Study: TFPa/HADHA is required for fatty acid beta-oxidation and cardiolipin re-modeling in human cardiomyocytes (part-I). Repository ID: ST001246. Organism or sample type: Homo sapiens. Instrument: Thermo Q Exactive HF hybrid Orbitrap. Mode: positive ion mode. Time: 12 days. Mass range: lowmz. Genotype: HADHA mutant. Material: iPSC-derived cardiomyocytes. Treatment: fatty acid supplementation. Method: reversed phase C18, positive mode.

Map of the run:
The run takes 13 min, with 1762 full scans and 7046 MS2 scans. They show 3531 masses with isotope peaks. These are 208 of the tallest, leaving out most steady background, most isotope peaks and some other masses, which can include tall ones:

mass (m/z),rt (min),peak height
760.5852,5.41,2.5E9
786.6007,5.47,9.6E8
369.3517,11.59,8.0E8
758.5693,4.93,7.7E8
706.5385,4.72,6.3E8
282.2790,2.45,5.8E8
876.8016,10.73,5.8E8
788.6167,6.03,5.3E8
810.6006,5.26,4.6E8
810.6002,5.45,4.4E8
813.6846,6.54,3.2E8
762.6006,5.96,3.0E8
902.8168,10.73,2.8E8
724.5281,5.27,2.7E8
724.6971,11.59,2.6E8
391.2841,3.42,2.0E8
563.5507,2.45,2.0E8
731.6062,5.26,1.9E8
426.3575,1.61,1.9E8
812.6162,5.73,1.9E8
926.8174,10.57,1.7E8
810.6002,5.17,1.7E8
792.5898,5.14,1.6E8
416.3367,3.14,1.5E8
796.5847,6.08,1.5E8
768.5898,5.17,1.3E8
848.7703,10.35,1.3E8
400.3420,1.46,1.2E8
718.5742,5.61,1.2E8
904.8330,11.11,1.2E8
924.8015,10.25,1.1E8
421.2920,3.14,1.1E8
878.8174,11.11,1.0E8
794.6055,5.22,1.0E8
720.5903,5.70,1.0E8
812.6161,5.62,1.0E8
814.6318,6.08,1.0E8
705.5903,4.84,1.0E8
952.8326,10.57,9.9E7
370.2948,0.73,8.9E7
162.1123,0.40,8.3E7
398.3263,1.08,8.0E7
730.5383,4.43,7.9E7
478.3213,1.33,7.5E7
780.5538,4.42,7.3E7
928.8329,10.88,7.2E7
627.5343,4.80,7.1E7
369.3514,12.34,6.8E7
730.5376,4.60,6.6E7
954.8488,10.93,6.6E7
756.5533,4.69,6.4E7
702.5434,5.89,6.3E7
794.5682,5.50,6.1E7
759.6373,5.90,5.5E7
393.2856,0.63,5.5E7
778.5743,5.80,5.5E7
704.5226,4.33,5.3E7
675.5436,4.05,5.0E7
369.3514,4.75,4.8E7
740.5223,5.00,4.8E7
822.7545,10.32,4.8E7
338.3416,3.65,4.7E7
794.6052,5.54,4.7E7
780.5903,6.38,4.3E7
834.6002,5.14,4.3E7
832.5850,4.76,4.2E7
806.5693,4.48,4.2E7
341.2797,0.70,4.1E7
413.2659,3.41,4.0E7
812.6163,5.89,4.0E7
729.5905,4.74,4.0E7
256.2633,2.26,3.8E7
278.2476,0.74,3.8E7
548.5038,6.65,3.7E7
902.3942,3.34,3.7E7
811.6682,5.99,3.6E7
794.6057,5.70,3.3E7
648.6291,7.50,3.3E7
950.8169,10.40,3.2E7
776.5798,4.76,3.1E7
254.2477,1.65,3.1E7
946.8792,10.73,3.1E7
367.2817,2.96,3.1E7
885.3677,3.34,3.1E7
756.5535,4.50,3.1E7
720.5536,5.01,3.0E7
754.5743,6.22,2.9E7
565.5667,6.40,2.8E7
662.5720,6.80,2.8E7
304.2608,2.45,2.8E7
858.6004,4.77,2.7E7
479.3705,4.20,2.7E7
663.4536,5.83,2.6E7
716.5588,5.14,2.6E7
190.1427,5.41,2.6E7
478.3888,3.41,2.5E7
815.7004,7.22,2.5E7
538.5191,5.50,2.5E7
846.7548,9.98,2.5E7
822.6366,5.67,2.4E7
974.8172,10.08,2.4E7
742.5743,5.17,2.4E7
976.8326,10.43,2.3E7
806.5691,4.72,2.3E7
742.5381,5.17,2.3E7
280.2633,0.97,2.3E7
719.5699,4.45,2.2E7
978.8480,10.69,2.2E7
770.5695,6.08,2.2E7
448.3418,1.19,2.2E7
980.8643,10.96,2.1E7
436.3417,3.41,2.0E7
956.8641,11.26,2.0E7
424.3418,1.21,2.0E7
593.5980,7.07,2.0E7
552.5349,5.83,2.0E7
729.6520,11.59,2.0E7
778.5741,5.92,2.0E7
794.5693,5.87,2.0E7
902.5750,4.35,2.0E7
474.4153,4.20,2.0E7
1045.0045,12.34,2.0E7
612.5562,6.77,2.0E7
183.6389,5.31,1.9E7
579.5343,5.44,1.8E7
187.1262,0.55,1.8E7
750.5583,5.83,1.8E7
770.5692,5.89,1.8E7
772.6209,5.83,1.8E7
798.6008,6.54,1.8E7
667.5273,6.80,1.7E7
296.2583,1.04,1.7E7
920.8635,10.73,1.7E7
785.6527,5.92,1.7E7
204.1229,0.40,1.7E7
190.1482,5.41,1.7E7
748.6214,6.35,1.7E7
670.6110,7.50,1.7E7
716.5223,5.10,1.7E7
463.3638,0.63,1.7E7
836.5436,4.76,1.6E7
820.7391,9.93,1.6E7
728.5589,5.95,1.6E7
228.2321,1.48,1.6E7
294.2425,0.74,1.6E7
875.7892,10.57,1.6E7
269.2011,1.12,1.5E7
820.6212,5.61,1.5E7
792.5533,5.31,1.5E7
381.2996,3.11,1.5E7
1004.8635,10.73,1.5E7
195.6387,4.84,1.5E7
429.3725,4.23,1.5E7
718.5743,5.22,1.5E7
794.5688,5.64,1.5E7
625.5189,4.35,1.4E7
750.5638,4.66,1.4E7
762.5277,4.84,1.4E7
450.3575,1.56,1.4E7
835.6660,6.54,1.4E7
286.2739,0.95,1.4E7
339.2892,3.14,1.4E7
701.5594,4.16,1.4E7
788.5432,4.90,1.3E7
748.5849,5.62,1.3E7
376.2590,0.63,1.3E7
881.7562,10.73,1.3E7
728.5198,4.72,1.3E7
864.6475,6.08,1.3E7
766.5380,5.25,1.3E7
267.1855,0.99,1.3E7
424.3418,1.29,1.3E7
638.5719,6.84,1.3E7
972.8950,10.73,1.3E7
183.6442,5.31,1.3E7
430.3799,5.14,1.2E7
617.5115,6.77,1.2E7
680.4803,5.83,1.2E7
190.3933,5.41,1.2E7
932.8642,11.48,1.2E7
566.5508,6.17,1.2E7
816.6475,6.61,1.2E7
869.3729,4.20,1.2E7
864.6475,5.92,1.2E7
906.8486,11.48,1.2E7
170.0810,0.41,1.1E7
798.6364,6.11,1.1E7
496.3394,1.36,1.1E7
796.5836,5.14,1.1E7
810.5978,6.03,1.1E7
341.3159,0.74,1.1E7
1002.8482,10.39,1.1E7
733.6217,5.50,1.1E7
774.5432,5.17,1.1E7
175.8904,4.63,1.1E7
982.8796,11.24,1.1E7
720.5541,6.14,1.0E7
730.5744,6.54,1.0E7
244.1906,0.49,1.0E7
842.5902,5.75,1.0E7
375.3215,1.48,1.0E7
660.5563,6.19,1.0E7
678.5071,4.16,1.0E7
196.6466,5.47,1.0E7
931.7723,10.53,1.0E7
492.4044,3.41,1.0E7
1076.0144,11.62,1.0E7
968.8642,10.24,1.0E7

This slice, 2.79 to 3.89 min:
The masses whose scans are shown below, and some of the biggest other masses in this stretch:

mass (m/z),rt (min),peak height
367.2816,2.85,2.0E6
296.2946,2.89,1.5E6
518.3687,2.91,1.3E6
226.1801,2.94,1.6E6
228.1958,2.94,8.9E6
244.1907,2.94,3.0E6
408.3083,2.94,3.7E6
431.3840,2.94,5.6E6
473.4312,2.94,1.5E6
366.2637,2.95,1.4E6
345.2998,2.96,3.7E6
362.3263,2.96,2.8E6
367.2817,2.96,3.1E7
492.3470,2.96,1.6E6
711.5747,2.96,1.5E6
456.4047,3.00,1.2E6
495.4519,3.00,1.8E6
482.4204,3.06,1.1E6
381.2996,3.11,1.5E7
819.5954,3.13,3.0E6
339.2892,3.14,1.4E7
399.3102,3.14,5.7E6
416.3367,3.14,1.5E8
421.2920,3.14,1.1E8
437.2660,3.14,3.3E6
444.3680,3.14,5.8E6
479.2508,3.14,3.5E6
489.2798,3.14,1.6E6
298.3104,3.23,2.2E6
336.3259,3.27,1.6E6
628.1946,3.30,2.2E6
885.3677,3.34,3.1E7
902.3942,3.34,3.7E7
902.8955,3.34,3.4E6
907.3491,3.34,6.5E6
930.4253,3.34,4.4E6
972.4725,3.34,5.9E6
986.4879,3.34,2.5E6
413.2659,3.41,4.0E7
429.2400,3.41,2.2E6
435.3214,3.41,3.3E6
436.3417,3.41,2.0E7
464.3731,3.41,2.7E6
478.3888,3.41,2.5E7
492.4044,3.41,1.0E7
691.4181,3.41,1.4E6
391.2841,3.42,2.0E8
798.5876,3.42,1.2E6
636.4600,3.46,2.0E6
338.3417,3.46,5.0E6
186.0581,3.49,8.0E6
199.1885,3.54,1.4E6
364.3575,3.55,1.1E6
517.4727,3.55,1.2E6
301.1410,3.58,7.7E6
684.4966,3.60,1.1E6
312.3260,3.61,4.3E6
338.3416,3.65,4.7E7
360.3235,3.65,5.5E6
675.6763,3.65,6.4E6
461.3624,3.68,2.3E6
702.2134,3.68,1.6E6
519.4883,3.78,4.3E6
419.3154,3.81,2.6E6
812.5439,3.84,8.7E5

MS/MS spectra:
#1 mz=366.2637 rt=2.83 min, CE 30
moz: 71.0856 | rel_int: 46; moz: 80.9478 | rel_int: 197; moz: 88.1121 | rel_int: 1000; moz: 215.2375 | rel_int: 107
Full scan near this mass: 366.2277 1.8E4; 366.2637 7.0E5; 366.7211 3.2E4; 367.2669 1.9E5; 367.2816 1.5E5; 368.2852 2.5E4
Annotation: Ion formula probably C21H36NO4+.
Fragment ions: 71.0856: C5H11+; 88.1121: C5H14N+; 215.2375: C14H31O+

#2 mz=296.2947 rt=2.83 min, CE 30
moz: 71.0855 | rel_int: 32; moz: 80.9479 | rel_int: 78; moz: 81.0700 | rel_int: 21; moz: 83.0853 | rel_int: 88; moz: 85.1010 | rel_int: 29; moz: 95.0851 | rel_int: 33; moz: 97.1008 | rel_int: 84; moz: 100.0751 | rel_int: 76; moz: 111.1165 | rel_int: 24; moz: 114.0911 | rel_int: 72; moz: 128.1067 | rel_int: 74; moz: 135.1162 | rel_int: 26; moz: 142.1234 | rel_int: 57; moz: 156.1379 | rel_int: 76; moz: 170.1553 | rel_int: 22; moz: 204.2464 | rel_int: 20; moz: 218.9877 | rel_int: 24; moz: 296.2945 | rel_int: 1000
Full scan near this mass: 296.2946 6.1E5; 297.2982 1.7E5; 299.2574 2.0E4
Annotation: Ion formula probably C19H38NO+.
Fragment ions: 71.0855: C5H11+; 81.0700: C6H9+; 83.0853: C6H11+; 85.1010: C6H13+; 95.0851: C7H11+; 97.1008: C7H13+; 100.0751: C5H10NO+; 111.1165: C8H15+; 114.0911: C6H12NO+; 128.1067: C7H14NO+; 135.1162: C10H15+; 142.1234: C8H16NO+; 156.1379: C9H18NO+; 296.2945: C19H38NO+ precursor
Possible structures for C19H37NO [M+H]+ (probability): N-propylhexadec-9-enamide, CCCCCCC=CCCCCCCCC(=O)NCCC 0.22; amylamine-C14:1, CCCCC=CCCCCCCCC(=O)NCCCCC 0.06; other 0.72

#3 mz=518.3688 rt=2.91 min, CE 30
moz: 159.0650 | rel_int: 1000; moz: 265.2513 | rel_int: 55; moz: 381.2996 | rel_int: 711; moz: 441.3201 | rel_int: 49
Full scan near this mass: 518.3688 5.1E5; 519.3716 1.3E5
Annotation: The ion is C27H52NO8+.
Fragment ions: 159.0650: C7H11O4+; 381.2996: C23H41O4+; 441.3201: C25H45O6+ loss of C2H7NO2

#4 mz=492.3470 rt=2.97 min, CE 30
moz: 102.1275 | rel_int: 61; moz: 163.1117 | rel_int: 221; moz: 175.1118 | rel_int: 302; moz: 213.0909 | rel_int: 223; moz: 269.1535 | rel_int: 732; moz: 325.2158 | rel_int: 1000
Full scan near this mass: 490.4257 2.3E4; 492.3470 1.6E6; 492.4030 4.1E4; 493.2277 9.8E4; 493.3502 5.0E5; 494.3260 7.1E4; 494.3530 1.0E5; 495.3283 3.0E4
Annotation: The ion is C32H46NO3+.
Fragment ions: 163.1117: C11H15O+; 175.1118: C12H15O+; 213.0909: C14H13O2+; 269.1535: C18H21O2+; 325.2158: C22H29O2+

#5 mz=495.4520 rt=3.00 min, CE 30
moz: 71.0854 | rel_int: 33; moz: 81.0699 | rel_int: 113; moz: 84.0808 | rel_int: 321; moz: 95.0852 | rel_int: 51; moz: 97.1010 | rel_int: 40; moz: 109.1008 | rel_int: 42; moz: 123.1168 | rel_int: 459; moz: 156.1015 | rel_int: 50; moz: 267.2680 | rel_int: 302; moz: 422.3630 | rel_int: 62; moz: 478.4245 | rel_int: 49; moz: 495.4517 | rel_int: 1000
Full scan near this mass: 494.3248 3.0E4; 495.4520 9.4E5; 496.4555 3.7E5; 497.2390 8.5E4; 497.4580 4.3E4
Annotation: Ion formula probably C30H59N2O3+.
Fragment ions: 71.0854: C5H11+; 81.0699: C6H9+; 84.0808: C5H10N+; 95.0852: C7H11+; 97.1010: C7H13+; 109.1008: C8H13+; 123.1168: C9H15+; 156.1015: C8H14NO2+; 267.2680: C18H35O+; 422.3630: C26H48NO3+ loss of C4H11N; 478.4245: C30H56NO3+ loss of NH3; 495.4517: C30H59N2O3+ precursor

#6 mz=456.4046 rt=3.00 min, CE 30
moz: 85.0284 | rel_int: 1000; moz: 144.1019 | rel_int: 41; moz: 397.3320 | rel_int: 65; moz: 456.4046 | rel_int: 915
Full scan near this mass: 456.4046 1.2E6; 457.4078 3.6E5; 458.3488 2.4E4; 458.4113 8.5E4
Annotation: The ion is C27H54NO4+.
Fragment ions: 85.0284: C4H5O2+; 144.1019: C7H14NO2+; 397.3320: C24H45O4+ loss of C3H9N; 456.4046: C27H54NO4+ precursor

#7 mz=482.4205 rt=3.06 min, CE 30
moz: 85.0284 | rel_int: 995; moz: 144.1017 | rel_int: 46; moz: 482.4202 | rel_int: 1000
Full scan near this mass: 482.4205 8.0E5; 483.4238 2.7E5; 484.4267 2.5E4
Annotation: acylcarnitine; CAR 22:1; C29H55NO4; [M+H]+. Double-bond position and branching are not determined.
Fragment ions: 85.0284: C4H5O2+; 144.1017: C7H14NO2+; 482.4202: C29H56NO4+ precursor

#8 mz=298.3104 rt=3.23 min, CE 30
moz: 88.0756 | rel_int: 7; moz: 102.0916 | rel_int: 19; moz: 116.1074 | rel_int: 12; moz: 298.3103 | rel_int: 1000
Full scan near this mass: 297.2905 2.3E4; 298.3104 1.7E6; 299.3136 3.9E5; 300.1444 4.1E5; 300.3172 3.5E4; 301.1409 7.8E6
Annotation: C19H40NO+; most likely C19H39NO as [M+H]+. No structure assigned.
Fragment ions: 88.0756: C4H10NO+; 102.0916: C5H12NO+; 116.1074: C6H14NO+; 298.3103: C19H40NO+ precursor

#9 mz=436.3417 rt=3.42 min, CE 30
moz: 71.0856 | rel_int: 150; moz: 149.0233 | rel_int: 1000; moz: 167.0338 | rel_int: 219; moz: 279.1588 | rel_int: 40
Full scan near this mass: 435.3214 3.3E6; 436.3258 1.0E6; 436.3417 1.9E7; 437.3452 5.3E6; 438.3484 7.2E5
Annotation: C26H46NO4+; most likely C26H42O4 as [M+NH4]+. No structure assigned. Likely class: Benzene and substituted derivatives.
Fragment ions: 71.0856: C5H11+; 149.0233: C8H5O3+; 167.0338: C8H7O4+; 279.1588: C16H23O4+
Possible structures for C26H42O4 [M+NH4]+ (probability): Dinonyl phthalate, CCCCCCCCCOC(=O)c1ccccc1C(=O)OCCCCCCCCC 0.11; Octyl decyl phthalate, CCCCCCCCCCOC(=O)c1ccccc1C(=O)OCCCCCCCC 0.05; 1-O-heptyl 2-O-undecyl benzene-1,2-dicarboxylate, CCCCCCCCCCCOC(=O)c1ccccc1C(=O)OCCCCCCC 0.04; bis(2-ethylheptyl) benzene-1,2-dicarboxylate, CCCCCC(CC)COC(=O)c1ccccc1C(=O)OCC(CC)CCCCC 0.03; other 0.77

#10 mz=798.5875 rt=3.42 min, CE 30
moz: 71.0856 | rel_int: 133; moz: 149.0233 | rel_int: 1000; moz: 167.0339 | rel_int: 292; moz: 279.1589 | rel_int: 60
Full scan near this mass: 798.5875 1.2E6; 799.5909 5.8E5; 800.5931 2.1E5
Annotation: Ion formula probably C48H80NO8+. This ion alone may not settle the call.
Fragment ions: 71.0856: C5H11+; 149.0233: C8H5O3+; 167.0339: C8H7O4+; 279.1589: C16H23O4+

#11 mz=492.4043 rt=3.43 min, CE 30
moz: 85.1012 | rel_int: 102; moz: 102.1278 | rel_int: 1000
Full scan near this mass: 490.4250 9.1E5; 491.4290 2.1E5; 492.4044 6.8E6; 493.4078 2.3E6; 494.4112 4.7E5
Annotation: Ion formula probably C30H54NO4+. A better scan would help confirm this.
Fragment ions: 85.1012: C6H13+; 102.1278: C6H16N+

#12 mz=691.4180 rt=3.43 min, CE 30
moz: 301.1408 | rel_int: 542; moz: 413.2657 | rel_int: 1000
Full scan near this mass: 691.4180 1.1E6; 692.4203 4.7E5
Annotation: The ion is C40H60NaO8+.
Fragment ions: 301.1408: C16H22NaO4+; 413.2657: C24H38NaO4+

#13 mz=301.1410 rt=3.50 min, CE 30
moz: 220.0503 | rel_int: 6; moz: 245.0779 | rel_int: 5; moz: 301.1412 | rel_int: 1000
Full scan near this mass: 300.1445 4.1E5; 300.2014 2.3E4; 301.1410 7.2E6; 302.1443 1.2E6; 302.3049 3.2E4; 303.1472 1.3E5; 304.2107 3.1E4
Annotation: The ion is C16H22NaO4+. A better scan would help confirm this.

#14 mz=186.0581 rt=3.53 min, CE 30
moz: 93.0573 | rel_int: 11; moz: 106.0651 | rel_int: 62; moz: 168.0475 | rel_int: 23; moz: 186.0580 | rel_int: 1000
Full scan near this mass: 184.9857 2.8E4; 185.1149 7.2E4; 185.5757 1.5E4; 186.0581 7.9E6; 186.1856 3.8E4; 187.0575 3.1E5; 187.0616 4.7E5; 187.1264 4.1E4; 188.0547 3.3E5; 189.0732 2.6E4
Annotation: Ion formula probably C8H12NO2S+. The call may need more than this one scan.
Fragment ions: 93.0573: C6H7N+•; 106.0651: C7H8N+ loss of CH4O2S; 168.0475: C8H10NOS+ loss of H2O; 186.0580: C8H12NO2S+ precursor

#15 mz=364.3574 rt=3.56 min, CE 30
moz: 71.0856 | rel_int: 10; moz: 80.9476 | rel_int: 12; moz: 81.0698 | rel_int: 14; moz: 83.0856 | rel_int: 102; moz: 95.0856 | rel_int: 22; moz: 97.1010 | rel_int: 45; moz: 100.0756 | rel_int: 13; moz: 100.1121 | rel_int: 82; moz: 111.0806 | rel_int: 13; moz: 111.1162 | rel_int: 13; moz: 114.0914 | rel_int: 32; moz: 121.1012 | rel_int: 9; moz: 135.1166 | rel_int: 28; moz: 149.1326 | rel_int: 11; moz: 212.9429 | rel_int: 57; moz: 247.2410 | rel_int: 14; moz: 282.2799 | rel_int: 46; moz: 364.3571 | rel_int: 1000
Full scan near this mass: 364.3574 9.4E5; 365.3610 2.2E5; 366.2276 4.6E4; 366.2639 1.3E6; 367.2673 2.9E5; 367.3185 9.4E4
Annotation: C24H46NO+; most likely C24H45NO as [M+H]+. No structure assigned.
Fragment ions: 71.0856: C5H11+; 81.0698: C6H9+; 83.0856: C6H11+; 95.0856: C7H11+; 97.1010: C7H13+; 100.0756: C5H10NO+; 100.1121: C6H14N+; 111.0806: C7H11O+; 111.1162: C8H15+; 114.0914: C6H12NO+; 121.1012: C9H13+; 135.1166: C10H15+; 149.1326: C11H17+; 247.2410: C18H31+; 282.2799: C18H36NO+ loss of C6H10; 364.3571: C24H46NO+ precursor

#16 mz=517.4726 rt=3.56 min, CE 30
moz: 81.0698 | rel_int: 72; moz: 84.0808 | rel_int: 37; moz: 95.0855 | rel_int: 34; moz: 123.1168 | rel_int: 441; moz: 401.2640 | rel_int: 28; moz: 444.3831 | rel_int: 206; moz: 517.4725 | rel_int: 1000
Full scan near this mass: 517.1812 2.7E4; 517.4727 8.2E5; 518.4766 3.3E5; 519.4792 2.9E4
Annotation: Candidate ion formulas, none certain: C33H61N2O2+, score 0.86. Top candidate: [M+H]+ of C33H60N2O2. Under C33H61N2O2+: assigned ions: 444.3831 C29H50NO2+, 123.1168 C9H15+, 95.0855 C7H11+, 84.0808 C5H10N+, 81.0698 C6H9+.

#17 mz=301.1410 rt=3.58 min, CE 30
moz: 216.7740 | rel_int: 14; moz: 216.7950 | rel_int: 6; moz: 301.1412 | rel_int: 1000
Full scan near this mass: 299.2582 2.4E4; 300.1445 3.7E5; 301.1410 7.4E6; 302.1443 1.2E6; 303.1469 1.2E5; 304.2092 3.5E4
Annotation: The ion is C16H22NaO4+. This ion alone may not settle the call.

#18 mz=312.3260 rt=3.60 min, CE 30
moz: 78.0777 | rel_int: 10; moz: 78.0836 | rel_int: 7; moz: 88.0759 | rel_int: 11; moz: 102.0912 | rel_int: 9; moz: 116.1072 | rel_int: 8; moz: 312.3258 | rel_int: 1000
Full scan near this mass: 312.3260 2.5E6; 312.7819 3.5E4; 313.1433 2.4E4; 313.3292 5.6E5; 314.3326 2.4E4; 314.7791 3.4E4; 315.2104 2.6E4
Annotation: C20H42NO+; most likely C20H41NO as [M+H]+. No structure assigned.
Fragment ions: 88.0759: C4H10NO+; 102.0912: C5H12NO+; 116.1072: C6H14NO+; 312.3258: C20H42NO+ precursor

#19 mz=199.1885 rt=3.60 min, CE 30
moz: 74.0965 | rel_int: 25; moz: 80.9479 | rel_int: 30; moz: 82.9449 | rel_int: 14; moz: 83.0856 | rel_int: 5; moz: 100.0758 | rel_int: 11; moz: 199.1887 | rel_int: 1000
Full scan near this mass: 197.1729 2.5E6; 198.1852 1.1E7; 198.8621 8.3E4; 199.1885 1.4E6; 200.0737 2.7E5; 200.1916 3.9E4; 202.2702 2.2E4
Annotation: By mass alone: 74.0965 C4H12N+.

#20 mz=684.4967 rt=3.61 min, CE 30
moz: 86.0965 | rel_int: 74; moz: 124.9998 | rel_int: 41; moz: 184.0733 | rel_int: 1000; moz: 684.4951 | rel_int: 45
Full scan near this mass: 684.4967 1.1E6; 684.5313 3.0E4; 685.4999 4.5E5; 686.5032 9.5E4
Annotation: C38H71NO7P+; most likely C38H72NO8P as [M+H-H2O]+. No structure assigned.
Fragment ions: 86.0965: C5H12N+; 124.9998: C2H6O4P+; 184.0733: C5H15NO4P+; 684.4951: C38H71NO7P+ precursor

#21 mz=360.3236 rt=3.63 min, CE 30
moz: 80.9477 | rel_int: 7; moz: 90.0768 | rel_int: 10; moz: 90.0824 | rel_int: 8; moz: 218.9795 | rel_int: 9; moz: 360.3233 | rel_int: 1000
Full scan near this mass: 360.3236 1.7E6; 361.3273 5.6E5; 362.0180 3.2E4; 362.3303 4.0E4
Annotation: The ion is C22H43NNaO+. This ion alone may not settle the call.

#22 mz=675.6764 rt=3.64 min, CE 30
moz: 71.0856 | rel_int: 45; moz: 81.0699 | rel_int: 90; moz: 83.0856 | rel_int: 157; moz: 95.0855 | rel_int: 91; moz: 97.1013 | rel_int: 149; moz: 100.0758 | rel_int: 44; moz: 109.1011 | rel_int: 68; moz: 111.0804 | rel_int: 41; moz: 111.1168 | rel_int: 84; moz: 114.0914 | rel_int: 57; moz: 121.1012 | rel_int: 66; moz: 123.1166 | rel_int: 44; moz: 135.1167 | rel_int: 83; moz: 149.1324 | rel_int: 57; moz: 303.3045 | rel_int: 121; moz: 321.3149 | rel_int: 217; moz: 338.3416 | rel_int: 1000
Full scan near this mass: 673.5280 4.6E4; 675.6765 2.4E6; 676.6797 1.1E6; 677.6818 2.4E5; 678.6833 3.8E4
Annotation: Elutes with scan 21, and the two masses fit one molecule, C22H43NO, as [M+Na]+ there and [2M+H]+ here. That would make the ion C44H87N2O2+.
Fragment ions: 71.0856: C5H11+; 81.0699: C6H9+; 83.0856: C6H11+; 95.0855: C7H11+; 97.1013: C7H13+; 100.0758: C5H10NO+; 109.1011: C8H13+; 111.0804: C7H11O+; 111.1168: C8H15+; 114.0914: C6H12NO+; 121.1012: C9H13+; 123.1166: C9H15+; 135.1167: C10H15+; 149.1324: C11H17+; 303.3045: C22H39+; 321.3149: C22H41O+; 338.3416: C22H44NO+

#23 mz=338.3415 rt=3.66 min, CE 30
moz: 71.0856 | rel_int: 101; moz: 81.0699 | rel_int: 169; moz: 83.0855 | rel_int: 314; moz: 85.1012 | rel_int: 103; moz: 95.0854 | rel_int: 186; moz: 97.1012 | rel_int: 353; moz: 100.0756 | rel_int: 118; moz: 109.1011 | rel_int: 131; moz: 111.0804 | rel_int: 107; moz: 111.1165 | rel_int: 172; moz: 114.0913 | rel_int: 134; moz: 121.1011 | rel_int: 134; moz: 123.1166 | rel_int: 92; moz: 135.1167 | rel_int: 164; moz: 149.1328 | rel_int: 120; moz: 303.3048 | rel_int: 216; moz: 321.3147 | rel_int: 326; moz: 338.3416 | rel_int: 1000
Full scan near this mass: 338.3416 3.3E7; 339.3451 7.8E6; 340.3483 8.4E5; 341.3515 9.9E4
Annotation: Elutes with scan 21, and the two masses fit one molecule, C22H43NO, as [M+Na]+ there and [M+H]+ here. So this ion is probably C22H44NO+.
Fragment ions: 71.0856: C5H11+; 81.0699: C6H9+; 83.0855: C6H11+; 85.1012: C6H13+; 95.0854: C7H11+; 97.1012: C7H13+; 100.0756: C5H10NO+; 109.1011: C8H13+; 111.0804: C7H11O+; 111.1165: C8H15+; 114.0913: C6H12NO+; 121.1011: C9H13+; 123.1166: C9H15+; 135.1167: C10H15+; 149.1328: C11H17+; 303.3048: C22H39+ loss of H2O + NH3; 321.3147: C22H41O+ loss of NH3; 338.3416: C22H44NO+ precursor

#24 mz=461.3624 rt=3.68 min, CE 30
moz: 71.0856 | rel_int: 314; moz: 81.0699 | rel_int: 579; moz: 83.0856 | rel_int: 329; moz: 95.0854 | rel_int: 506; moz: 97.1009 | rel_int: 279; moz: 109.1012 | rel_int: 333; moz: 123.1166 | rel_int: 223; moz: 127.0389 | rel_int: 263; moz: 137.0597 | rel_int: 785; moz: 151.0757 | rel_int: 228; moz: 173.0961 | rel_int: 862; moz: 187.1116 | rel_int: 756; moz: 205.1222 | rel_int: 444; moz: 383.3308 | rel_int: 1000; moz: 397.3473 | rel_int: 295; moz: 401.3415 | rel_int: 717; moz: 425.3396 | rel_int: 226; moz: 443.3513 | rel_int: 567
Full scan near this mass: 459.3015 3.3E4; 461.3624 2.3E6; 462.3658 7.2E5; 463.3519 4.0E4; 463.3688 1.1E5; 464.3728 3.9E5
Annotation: The ion is C29H49O4+.
Fragment ions: 71.0856: C5H11+; 81.0699: C6H9+; 83.0856: C6H11+; 95.0854: C7H11+; 97.1009: C7H13+; 109.1012: C8H13+; 123.1166: C9H15+; 127.0389: C6H7O3+; 137.0597: C8H9O2+; 151.0757: C9H11O2+; 173.0961: C12H13O+; 187.1116: C13H15O+; 205.1222: C13H17O2+; 383.3308: C27H43O+ loss of C2H6O3; 397.3473: C28H45O+ loss of CH2O2 + H2O; 401.3415: C27H45O2+ loss of C2H4O2; 443.3513: C29H47O3+ loss of H2O

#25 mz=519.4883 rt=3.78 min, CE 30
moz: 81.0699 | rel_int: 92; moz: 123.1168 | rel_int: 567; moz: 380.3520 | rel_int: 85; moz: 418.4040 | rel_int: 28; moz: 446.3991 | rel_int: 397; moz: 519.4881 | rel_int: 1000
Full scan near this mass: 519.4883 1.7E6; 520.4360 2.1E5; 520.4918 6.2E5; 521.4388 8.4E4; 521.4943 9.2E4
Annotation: Ion formula probably C33H63N2O2+.
Fragment ions: 81.0699: C6H9+; 123.1168: C9H15+; 380.3520: C24H46NO2+; 418.4040: C28H52NO+; 446.3991: C29H52NO2+ loss of C4H11N; 519.4881: C33H63N2O2+ precursor

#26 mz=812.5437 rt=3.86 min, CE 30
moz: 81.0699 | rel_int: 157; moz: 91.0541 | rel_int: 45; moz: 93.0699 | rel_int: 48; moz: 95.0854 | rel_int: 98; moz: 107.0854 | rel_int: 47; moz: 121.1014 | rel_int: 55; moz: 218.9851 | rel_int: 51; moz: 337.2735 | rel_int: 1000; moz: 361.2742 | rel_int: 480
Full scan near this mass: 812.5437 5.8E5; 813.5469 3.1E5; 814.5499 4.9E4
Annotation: Ion formula probably C44H79NO10P+.
Fragment ions: 81.0699: C6H9+; 91.0541: C7H7+; 93.0699: C7H9+; 95.0854: C7H11+; 107.0854: C8H11+; 121.1014: C9H13+; 337.2735: C21H37O3+; 361.2742: C23H37O3+

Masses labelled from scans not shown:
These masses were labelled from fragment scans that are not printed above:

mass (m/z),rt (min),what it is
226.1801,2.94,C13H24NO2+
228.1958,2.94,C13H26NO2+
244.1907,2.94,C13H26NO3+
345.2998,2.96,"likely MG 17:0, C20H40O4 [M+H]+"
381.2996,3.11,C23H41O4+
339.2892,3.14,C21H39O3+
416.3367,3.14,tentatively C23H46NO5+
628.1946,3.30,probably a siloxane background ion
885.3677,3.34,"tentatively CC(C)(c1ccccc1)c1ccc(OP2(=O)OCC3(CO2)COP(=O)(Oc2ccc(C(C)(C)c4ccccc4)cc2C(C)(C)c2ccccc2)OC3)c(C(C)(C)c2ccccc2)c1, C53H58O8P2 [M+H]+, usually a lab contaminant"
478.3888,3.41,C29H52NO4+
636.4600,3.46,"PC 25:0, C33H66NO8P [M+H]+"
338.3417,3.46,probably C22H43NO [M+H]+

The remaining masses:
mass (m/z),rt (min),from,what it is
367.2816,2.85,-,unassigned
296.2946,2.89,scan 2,tentatively C19H38NO+
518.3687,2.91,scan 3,C27H52NO8+
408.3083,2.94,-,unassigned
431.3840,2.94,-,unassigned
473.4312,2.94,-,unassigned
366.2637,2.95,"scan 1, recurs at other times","tentatively C21H36NO4+ (perhaps background, or a peak's tail)"
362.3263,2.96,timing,probably [M+NH4]+ of the molecule that gives 345.2998 (likely MG 17:0)
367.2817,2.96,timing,probably [M+Na]+ of the molecule that gives 345.2998 (likely MG 17:0)
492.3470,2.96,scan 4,C32H46NO3+
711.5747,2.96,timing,probably [2M+Na]+ of the molecule that gives 345.2998 (likely MG 17:0)
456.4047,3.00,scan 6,C27H54NO4+
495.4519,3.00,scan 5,tentatively C30H59N2O3+
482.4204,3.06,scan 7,"CAR 22:1, C29H55NO4 [M+H]+"
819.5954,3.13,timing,probably [2M+Na]+ of the molecule that gives 416.3367 (tentatively C23H42O5)
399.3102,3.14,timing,probably [M+H]+ of the molecule that gives 416.3367 (tentatively C23H42O5)
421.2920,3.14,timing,probably [M+Na]+ of the molecule that gives 416.3367 (tentatively C23H42O5)
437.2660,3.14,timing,probably [M+K]+ of the molecule that gives 416.3367 (tentatively C23H42O5)
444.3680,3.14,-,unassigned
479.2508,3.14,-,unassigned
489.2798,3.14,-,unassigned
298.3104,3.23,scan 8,probably C19H39NO [M+H]+
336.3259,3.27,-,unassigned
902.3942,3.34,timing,"probably [M+NH4]+ of the molecule that gives 885.3677 (C53H58O8P2), usually a lab contaminant"
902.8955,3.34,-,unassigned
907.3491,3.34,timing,"probably [M+Na]+ of the molecule that gives 885.3677 (C53H58O8P2), usually a lab contaminant"
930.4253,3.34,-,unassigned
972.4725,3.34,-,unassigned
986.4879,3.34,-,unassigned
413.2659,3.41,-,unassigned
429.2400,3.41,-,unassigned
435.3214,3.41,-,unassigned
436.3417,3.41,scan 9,probably C26H42O4 [M+NH4]+
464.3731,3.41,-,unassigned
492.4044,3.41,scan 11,tentatively C30H54NO4+
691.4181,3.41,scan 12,C40H60NaO8+
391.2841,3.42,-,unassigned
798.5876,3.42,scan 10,tentatively C48H80NO8+
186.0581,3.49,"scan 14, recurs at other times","tentatively C8H12NO2S+ (perhaps background, or a peak's tail)"
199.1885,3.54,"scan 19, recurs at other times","unassigned (perhaps background, or a peak's tail)"
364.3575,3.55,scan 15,probably C24H45NO [M+H]+
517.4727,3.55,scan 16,unassigned
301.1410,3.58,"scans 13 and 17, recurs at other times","probably C16H22NaO4+ (perhaps background, or a peak's tail)"
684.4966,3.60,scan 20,probably C38H72NO8P [M+H-H2O]+
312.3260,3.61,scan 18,probably C20H41NO [M+H]+
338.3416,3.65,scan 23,"C22H44NO+, which with 360.3235 and 675.6763 fits [M+H]+ of C22H43NO"
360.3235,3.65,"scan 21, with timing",probably [M+Na]+ of the molecule that gives 338.3416 (C22H43NO)
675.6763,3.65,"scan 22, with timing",probably [2M+H]+ of the molecule that gives 338.3416 (C22H43NO)
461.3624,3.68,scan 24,C29H49O4+
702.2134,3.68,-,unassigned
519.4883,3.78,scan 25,tentatively C33H63N2O2+
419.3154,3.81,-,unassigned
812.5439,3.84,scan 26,tentatively C44H79NO10P+

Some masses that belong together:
- At 2.96 min, 4 masses probably come from one molecule, likely MG 17:0 (C20H40O4): 345.2998 [M+H]+, 367.2817 [M+Na]+, 362.3263 [M+NH4]+ and 711.5747 [2M+Na]+.
- At 3.14 min, 5 masses probably come from one molecule, C23H42O5: 416.3367 [M+NH4]+, 399.3102 [M+H]+, 421.2920 [M+Na]+, 437.2660 [M+K]+ and 819.5954 [2M+Na]+.
- At 3.34 min, 3 masses probably come from one molecule, tentatively CC(C)(c1ccccc1)c1ccc(OP2(=O)OCC3(CO2)COP(=O)(Oc2ccc(C(C)(C)c4ccccc4)cc2C(C)(C)c2ccccc2)OC3)c(C(C)(C)c2ccccc2)c1 (C53H58O8P2), usually a lab contaminant: 885.3677 [M+H]+, 907.3491 [M+Na]+ and 902.3942 [M+NH4]+.
- At 3.65 min, 3 masses probably come from one molecule, C22H43NO: 338.3416 [M+H]+, 360.3235 [M+Na]+ and 675.6763 [2M+H]+.